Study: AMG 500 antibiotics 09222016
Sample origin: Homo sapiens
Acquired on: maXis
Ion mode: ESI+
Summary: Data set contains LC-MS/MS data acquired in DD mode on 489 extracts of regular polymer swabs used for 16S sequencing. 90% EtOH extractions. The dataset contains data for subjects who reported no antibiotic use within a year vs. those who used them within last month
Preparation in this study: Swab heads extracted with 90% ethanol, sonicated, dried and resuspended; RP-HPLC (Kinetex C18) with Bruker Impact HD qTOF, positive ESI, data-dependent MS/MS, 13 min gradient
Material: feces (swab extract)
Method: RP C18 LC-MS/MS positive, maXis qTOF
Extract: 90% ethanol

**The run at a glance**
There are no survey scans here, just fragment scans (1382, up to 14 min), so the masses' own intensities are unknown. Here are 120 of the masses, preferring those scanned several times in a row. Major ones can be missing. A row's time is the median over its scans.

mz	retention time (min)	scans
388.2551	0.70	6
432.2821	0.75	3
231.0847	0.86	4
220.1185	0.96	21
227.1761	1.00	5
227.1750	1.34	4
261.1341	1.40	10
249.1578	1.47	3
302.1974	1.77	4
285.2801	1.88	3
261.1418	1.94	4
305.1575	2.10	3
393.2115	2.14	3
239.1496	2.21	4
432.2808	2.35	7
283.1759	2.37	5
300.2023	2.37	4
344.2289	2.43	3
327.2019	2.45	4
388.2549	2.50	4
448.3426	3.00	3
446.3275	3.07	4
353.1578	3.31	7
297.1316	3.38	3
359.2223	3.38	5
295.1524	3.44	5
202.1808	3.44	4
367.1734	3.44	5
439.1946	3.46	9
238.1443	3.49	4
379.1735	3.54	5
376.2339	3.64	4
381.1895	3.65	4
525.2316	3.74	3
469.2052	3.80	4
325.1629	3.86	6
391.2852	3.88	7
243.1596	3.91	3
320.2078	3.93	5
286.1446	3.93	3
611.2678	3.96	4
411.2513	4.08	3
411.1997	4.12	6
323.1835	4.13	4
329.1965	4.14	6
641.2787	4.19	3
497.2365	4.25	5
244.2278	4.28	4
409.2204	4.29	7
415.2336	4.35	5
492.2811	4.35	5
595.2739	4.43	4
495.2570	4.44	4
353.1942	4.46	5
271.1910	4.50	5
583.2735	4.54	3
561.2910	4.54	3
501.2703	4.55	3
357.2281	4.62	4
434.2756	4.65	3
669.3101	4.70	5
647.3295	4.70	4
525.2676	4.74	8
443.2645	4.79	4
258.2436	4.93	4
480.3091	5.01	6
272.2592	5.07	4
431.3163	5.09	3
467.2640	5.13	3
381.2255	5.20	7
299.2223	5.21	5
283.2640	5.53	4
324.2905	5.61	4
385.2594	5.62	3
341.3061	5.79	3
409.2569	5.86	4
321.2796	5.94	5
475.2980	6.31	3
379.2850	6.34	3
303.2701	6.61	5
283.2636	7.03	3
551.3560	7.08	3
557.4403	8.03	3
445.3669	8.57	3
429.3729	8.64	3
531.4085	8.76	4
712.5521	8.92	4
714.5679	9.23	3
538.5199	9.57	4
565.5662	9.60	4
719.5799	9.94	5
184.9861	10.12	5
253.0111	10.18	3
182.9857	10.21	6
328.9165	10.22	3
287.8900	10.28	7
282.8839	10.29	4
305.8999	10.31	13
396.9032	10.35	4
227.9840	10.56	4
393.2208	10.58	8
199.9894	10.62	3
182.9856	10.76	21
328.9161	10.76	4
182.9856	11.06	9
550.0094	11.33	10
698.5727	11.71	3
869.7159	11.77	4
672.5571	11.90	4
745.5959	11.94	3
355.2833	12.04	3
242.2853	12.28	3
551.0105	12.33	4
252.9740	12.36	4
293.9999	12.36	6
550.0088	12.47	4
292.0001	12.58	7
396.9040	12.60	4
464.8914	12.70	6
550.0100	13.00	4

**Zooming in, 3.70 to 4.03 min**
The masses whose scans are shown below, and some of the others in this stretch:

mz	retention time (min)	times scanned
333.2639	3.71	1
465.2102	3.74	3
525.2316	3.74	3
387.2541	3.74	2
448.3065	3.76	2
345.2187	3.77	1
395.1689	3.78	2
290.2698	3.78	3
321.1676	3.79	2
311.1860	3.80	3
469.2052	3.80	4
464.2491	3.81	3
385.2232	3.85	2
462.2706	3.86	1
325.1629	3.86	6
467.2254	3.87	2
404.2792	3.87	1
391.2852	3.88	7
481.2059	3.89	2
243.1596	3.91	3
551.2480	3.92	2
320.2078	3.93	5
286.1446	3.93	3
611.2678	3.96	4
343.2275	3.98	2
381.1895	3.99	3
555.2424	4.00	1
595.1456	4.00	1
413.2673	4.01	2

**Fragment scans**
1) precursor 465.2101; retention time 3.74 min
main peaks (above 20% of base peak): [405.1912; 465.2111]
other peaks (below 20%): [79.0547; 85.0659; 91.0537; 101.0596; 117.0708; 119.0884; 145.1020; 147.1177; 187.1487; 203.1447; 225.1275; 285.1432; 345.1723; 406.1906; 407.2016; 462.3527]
Best ion formula, uncertain: C22H34NaO9+.
Peaks:
  79.0547 C6H7+
  91.0537 C7H7+
  101.0596 C5H9O2+
  117.0708 C9H9+
  145.1020 C11H13+
  147.1177 C11H15+
  187.1487 C14H19+
  225.1275 C16H17O+
  405.1912 C22H29O7+
  465.2111 C22H34NaO9+ precursor

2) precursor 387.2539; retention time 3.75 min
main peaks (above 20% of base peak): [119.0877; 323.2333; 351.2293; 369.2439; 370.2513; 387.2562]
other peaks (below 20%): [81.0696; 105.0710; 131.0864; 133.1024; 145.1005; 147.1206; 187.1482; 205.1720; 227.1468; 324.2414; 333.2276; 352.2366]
Losses from the precursor: H2O to 369.2439. By mass alone: 81.0696 C6H9+. Formula: undetermined. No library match.

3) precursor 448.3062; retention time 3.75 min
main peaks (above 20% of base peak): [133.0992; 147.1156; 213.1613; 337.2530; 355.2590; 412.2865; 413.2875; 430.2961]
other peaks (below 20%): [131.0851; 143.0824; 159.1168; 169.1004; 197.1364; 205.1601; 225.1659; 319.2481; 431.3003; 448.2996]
The ion is C26H42NO5+.

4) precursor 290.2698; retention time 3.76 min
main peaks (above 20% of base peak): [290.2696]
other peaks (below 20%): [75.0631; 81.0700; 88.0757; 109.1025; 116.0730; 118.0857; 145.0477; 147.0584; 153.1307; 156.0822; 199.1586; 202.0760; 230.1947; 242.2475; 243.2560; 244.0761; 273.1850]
Best ion formula, uncertain: C16H36NO3+.
Peaks:
  81.0700 C6H9+
  88.0757 C4H10NO+
  118.0857 C5H12NO2+
  242.2475 C15H32NO+
  290.2696 C16H36NO3+ precursor

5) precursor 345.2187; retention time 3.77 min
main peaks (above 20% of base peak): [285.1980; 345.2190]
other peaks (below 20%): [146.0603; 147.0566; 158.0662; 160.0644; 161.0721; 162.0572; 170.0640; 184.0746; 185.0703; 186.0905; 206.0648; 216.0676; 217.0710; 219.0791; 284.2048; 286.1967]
Losses from the precursor: C2H4O2 to 285.1980. Formula: undetermined. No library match.

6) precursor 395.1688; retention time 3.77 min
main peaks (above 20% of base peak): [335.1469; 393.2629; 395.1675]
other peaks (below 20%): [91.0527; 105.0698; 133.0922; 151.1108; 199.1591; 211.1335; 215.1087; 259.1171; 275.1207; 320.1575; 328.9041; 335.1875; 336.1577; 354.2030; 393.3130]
Best ion formula, uncertain: C18H28NaO8+. This scan alone may not settle the call.

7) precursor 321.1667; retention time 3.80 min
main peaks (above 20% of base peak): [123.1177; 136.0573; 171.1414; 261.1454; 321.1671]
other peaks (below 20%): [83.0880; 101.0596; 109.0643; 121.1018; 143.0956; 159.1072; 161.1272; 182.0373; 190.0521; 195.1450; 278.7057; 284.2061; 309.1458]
Best ion formula, uncertain: C16H26NaO5+. This scan alone may not settle the call.

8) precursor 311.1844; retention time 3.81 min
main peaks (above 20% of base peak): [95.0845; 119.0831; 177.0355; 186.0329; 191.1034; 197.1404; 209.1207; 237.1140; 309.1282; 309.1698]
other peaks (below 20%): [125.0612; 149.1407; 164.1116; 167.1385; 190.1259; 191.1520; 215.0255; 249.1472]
Formula: undetermined. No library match.

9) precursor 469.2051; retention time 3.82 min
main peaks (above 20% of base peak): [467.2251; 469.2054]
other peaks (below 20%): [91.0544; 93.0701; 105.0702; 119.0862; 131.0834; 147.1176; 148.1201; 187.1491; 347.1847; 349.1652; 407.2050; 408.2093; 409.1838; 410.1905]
Best ion formula, uncertain: C21H34NaO10+. This scan alone may not settle the call.

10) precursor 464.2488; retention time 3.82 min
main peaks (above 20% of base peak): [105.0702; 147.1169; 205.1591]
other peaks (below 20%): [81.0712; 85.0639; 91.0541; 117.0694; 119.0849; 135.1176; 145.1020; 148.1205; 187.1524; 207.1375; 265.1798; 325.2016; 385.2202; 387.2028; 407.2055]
Best ion formula, uncertain: C21H38NO10+.
Peaks:
  85.0639 C5H9O+
  91.0541 C7H7+
  105.0702 C8H9+
  117.0694 C9H9+
  119.0849 C9H11+
  135.1176 C10H15+
  145.1020 C11H13+
  147.1169 C11H15+
  205.1591 C14H21O+
  207.1375 C13H19O2+
  265.1798 C16H25O3+
  325.2016 C18H29O5+

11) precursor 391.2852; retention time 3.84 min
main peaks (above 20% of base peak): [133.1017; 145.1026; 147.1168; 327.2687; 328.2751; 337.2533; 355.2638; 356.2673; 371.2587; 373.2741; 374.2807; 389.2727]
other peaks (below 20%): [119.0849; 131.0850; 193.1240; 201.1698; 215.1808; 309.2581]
The ion is C24H39O4+.
Peaks:
  119.0849 C9H11+
  131.0850 C10H11+
  133.1017 C10H13+
  147.1168 C11H15+
  309.2581 C23H33+
  327.2687 C23H35O+
  328.2751 C23H36O+•
  337.2533 C24H33O+
  355.2638 C24H35O2+
  373.2741 C24H37O3+
  374.2807 C24H38O3+•

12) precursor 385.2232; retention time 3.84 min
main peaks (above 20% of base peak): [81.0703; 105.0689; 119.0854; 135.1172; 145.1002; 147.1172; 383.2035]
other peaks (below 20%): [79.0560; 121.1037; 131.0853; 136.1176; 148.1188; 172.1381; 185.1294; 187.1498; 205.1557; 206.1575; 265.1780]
Ion C20H33O7+, likely [M+H]+ of C20H32O7; structure open.

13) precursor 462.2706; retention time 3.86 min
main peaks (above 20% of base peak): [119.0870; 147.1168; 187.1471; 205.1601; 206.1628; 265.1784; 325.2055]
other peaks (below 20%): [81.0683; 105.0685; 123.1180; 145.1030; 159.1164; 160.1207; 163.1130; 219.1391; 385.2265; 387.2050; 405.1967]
Best ion formula, uncertain: C22H40NO9+.

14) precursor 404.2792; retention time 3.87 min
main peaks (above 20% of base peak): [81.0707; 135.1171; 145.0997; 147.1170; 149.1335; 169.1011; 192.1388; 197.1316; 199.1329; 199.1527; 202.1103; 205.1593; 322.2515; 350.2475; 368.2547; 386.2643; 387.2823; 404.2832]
Best ion formula, uncertain: C24H38NO4+.

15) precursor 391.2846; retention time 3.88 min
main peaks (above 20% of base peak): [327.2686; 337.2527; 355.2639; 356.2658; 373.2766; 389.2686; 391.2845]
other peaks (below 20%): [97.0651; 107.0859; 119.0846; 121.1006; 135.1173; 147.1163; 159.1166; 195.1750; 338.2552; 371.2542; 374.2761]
Ion C24H39O4+, likely [M+H]+ of C24H38O4; structure open.
Peaks:
  97.0651 C6H9O+
  107.0859 C8H11+
  119.0846 C9H11+
  121.1006 C9H13+
  135.1173 C10H15+
  147.1163 C11H15+
  159.1166 C12H15+
  195.1750 C13H23O+
  327.2686 C23H35O+
  337.2527 C24H33O+
  355.2639 C24H35O2+
  391.2845 C24H39O4+ precursor
Structure candidates for C24H38O4 [M+H]+, most likely first:
  3beta,6beta-Dihydroxychol-4-en-24-oic Acid, CC(CCC(=O)O)C1CCC2C3CC(O)C4=CC(O)CCC4(C)C3CCC12C: 11%
  3beta,7beta-Dihydroxychol-5-en-24-oic Acid, CC(CCC(=O)O)C1CCC2C3C(O)C=C4CC(O)CCC4(C)C3CCC12C: 9%
  3beta-Hydroxy-11-oxo-5beta-cholan-24-oic Acid, CC(CCC(=O)O)C1CCC2C3CCC4CC(O)CCC4(C)C3C(=O)CC12C: 5%
  none of these: 75%

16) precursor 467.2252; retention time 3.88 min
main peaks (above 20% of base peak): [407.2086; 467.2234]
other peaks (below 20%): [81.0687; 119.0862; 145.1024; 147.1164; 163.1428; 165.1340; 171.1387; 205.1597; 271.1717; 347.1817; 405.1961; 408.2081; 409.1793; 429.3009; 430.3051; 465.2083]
Best ion formula, uncertain: C22H36NaO9+.

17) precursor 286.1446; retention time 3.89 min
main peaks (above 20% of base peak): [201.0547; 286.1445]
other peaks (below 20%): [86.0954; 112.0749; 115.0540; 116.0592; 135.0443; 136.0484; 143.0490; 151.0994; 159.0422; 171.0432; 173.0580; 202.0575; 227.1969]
[M+H]+, C17H19NO3, C(C=Cc1ccc2c(c1)OCO2)=CC(=O)N1CCCCC1, Piperine [level 2].
Peaks:
  112.0749 C6H10NO+ (*C(=O)N1CCCCC1)
  115.0540 C9H7+
  135.0443 C8H7O2+
  143.0490 C10H7O+
  171.0432 C11H7O2+
  201.0547 C12H9O3+ (*C(=O)C=CC=Cc1ccc2c(c1)OCO2)
  286.1445 C17H20NO3+ precursor

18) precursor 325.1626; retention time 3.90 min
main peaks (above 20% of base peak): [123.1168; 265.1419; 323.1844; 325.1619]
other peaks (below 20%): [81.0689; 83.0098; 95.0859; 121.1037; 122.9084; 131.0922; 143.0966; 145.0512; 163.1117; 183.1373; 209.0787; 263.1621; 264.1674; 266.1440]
Ion C15H26NaO6+, likely [M+Na]+ of C15H26O6; structure open.
Peaks:
  81.0689 C6H9+
  83.0098 C2H4NaO2+
  123.1168 C9H15+
  163.1117 C11H15O+
  183.1373 C11H19O2+
  263.1621 C14H24NaO3+
  265.1419 C13H22NaO4+
  325.1619 C15H26NaO6+ precursor
Structure candidates for C15H26O6 [M+Na]+, most likely first:
  2,2-bis(acetyloxymethyl)heptyl acetate, CCCCCC(COC(C)=O)(COC(C)=O)COC(C)=O: 8%
  (3,6-diacetyloxy-2,4-dimethylheptyl) acetate, CC(=O)OCC(C)C(OC(C)=O)C(C)CC(C)OC(C)=O: 8%
  none of these: 84%

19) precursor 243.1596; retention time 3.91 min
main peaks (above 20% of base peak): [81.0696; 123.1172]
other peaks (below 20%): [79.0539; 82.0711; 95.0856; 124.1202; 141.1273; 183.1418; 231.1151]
Ion C13H23O4+, likely [M+H]+ of C13H22O4; structure open.
Peaks:
  79.0539 C6H7+
  81.0696 C6H9+
  95.0856 C7H11+
  123.1172 C9H15+

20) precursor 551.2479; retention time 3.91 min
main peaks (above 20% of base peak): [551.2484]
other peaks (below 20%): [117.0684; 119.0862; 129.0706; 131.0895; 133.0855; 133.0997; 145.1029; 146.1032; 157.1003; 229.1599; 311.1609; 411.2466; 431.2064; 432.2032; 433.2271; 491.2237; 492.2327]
Best ion formula, uncertain: C26H40NaO11+.
Peaks:
  119.0862 C9H11+
  129.0706 C10H9+
  133.0855 C6H13O3+
  157.1003 C12H13+
  311.1609 C18H24NaO3+
  431.2064 C24H31O7+
  491.2237 C24H36NaO9+
  492.2327 C24H37NaO9+•
  551.2484 C26H40NaO11+ precursor

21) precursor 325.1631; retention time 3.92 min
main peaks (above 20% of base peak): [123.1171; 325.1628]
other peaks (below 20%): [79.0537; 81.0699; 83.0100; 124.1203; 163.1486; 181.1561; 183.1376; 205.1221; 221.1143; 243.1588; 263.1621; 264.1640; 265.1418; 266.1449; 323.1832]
Ion C15H26NaO6+, likely [M+Na]+ of C15H26O6; structure open.
Peaks:
  81.0699 C6H9+
  83.0100 C2H4NaO2+
  123.1171 C9H15+
  163.1486 C12H19+
  181.1561 C10H22NaO+
  183.1376 C11H19O2+
  205.1221 C13H17O2+
  243.1588 C13H23O4+
  263.1621 C14H24NaO3+
  265.1418 C13H22NaO4+
  325.1628 C15H26NaO6+ precursor
Structure candidates for C15H26O6 [M+Na]+, most likely first:
  2,2-bis(acetyloxymethyl)heptyl acetate, CCCCCC(COC(C)=O)(COC(C)=O)COC(C)=O: 8%
  (3,6-diacetyloxy-2,4-dimethylheptyl) acetate, CC(=O)OCC(C)C(OC(C)=O)C(C)CC(C)OC(C)=O: 8%
  none of these: 84%

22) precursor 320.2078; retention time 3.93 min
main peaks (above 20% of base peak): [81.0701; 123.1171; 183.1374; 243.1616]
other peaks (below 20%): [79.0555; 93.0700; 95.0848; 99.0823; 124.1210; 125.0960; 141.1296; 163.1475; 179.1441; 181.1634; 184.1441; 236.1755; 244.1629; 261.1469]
Comes out with scan 18, and together they fit one molecule, C15H26O6, as [M+Na]+ there and [M+NH4]+ here. The ion is then C15H30NO6+.
Peaks:
  81.0701 C6H9+
  95.0848 C7H11+
  123.1171 C9H15+
  125.0960 C8H13O+
  163.1475 C12H19+
  183.1374 C11H19O2+

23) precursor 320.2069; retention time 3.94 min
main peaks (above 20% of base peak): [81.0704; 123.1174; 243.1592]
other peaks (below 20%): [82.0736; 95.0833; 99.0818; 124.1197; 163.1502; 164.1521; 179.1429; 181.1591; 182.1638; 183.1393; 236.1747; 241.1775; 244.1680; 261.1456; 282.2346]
Elutes with scan 18, and together they fit one molecule, C15H26O6, as [M+Na]+ there and [M+NH4]+ here. That would make the ion C15H30NO6+.
Peaks:
  81.0704 C6H9+
  123.1174 C9H15+
  179.1429 C12H19O+
  181.1591 C12H21O+
  243.1592 C13H23O4+

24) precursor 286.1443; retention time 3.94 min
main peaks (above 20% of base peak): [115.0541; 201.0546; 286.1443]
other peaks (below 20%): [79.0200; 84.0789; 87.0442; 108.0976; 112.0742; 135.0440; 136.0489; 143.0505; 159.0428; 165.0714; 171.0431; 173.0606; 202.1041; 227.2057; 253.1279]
The ion is C17H20NO3+. Class: Benzodioxoles. This scan alone may not settle the call.
Peaks:
  87.0442 C4H7O2+
  115.0541 C9H7+
  135.0440 C8H7O2+
  171.0431 C11H7O2+
  173.0606 C11H9O2+
  201.0546 C12H9O3+
  286.1443 C17H20NO3+ precursor

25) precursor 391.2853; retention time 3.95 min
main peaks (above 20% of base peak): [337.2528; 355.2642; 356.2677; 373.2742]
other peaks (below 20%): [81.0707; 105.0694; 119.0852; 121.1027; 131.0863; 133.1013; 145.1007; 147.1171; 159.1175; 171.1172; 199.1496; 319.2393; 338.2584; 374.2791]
The ion is C24H39O4+.
Peaks:
  81.0707 C6H9+
  119.0852 C9H11+
  131.0863 C10H11+
  145.1007 C11H13+
  147.1171 C11H15+
  159.1175 C12H15+
  337.2528 C24H33O+
  355.2642 C24H35O2+
  373.2742 C24H37O3+

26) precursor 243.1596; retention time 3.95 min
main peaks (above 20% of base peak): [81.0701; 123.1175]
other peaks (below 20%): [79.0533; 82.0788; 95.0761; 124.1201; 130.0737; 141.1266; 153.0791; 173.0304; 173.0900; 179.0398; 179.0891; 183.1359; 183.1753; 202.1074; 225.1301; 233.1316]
Best ion formula, uncertain: C13H23O4+. This scan alone may not settle the call.
Peaks:
  81.0701 C6H9+
  123.1175 C9H15+

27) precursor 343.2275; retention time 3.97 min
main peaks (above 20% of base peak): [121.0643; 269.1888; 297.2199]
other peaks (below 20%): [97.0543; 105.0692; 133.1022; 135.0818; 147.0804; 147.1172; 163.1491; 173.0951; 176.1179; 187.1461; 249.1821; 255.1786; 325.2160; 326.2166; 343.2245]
The ion is C22H31O3+.
Peaks:
  105.0692 C8H9+
  121.0643 C8H9O+
  147.0804 C10H11O+
  147.1172 C11H15+
  163.1491 C12H19+
  325.2160 C22H29O2+
  343.2245 C22H31O3+ precursor
Structure candidates for C22H30O3 [M+H]+, most likely first:
  Endrisone, CC(=O)C1CCC2C3CC(C)C4=CC(=O)C=CC4(C)C3C(O)CC12C: 21%
  CC(=O)C1(O)CCC2C3CC(C)C4=CC(=O)C=CC4(C)C3CCC21C: 11%
  boldenone propionate, CCC(=O)OC1CCC2C3CCC4=CC(=O)C=CC4(C)C3CCC12C: 7%
  CC(=O)C1C(CO)CC2C3CCC4=CC(=O)C=CC4(C)C3CCC21C: 5%
  none of these: 56%

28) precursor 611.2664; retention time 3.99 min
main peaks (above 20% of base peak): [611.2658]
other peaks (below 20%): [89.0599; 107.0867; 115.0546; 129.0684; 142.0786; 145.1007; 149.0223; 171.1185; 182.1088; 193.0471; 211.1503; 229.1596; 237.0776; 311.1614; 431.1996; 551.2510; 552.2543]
By mass alone: 145.1007 C11H13+, 115.0546 C9H7+, 89.0599 C4H9O2+. Commonly read as 89.0599 (polyethylene glycol unit), though other structures fit. Formula: undetermined. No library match.

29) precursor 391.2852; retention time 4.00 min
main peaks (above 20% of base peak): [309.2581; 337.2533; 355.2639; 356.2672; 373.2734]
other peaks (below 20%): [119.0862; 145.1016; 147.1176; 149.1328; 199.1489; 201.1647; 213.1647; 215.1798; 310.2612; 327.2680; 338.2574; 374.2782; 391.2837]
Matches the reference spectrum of 12-Ketolithocholic acid. Formula C24H38O4, ion [M+H]+, structure CC(CCC(=O)O)C1CCC2C3CCC4CC(O)CCC4(C)C3CC(=O)C12C.
Peaks:
  119.0862 C9H11+
  145.1016 C11H13+
  147.1176 C11H15+
  149.1328 C11H17+
  199.1489 C15H19+
  201.1647 C15H21+
  213.1647 C16H21+
  215.1798 C16H23+
  309.2581 C23H33+
  327.2680 C23H35O+
  337.2533 C24H33O+
  355.2639 C24H35O2+
  373.2734 C24H37O3+
  391.2837 C24H39O4+ precursor

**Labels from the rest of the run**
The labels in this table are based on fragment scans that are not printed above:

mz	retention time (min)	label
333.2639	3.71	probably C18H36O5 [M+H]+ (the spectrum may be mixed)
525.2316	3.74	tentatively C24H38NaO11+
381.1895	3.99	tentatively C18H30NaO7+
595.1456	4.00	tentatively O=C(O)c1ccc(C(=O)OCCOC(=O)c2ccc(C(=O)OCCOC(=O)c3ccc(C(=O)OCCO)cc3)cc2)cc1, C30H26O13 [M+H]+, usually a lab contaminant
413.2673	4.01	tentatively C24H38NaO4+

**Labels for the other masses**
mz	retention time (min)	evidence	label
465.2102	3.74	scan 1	tentatively C22H34NaO9+
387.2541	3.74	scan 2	unknown
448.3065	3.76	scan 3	probably C26H42NO5+
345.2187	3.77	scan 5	unknown
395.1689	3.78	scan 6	tentatively C18H28NaO8+
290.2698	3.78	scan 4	tentatively C16H36NO3+
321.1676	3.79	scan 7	tentatively C16H26NaO5+
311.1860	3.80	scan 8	unknown
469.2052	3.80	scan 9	tentatively C21H34NaO10+
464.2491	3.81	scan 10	tentatively C21H38NO10+
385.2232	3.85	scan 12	probably C20H32O7 [M+H]+
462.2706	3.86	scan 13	tentatively C22H40NO9+
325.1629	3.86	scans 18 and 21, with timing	probably [M+Na]+ of the molecule that gives 320.2078 (C15H26O6)
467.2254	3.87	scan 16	tentatively C22H36NaO9+
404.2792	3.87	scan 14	tentatively C24H38NO4+
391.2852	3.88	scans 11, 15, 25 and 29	putatively 12-Ketolithocholic acid, C24H38O4 [M+H]+
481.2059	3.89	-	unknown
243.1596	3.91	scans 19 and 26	probably C13H22O4 [M+H]+
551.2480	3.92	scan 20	tentatively C26H40NaO11+
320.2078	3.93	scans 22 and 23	probably C15H26O6 [M+NH4]+
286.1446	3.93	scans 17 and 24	putatively Piperine, C17H19NO3 [M+H]+
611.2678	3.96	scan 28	unknown
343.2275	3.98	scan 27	C22H31O3+
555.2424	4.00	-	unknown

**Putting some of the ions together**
- At 3.93 min, 2 masses probably come from one molecule, C15H26O6: 320.2078 [M+NH4]+ and 325.1629 [M+Na]+.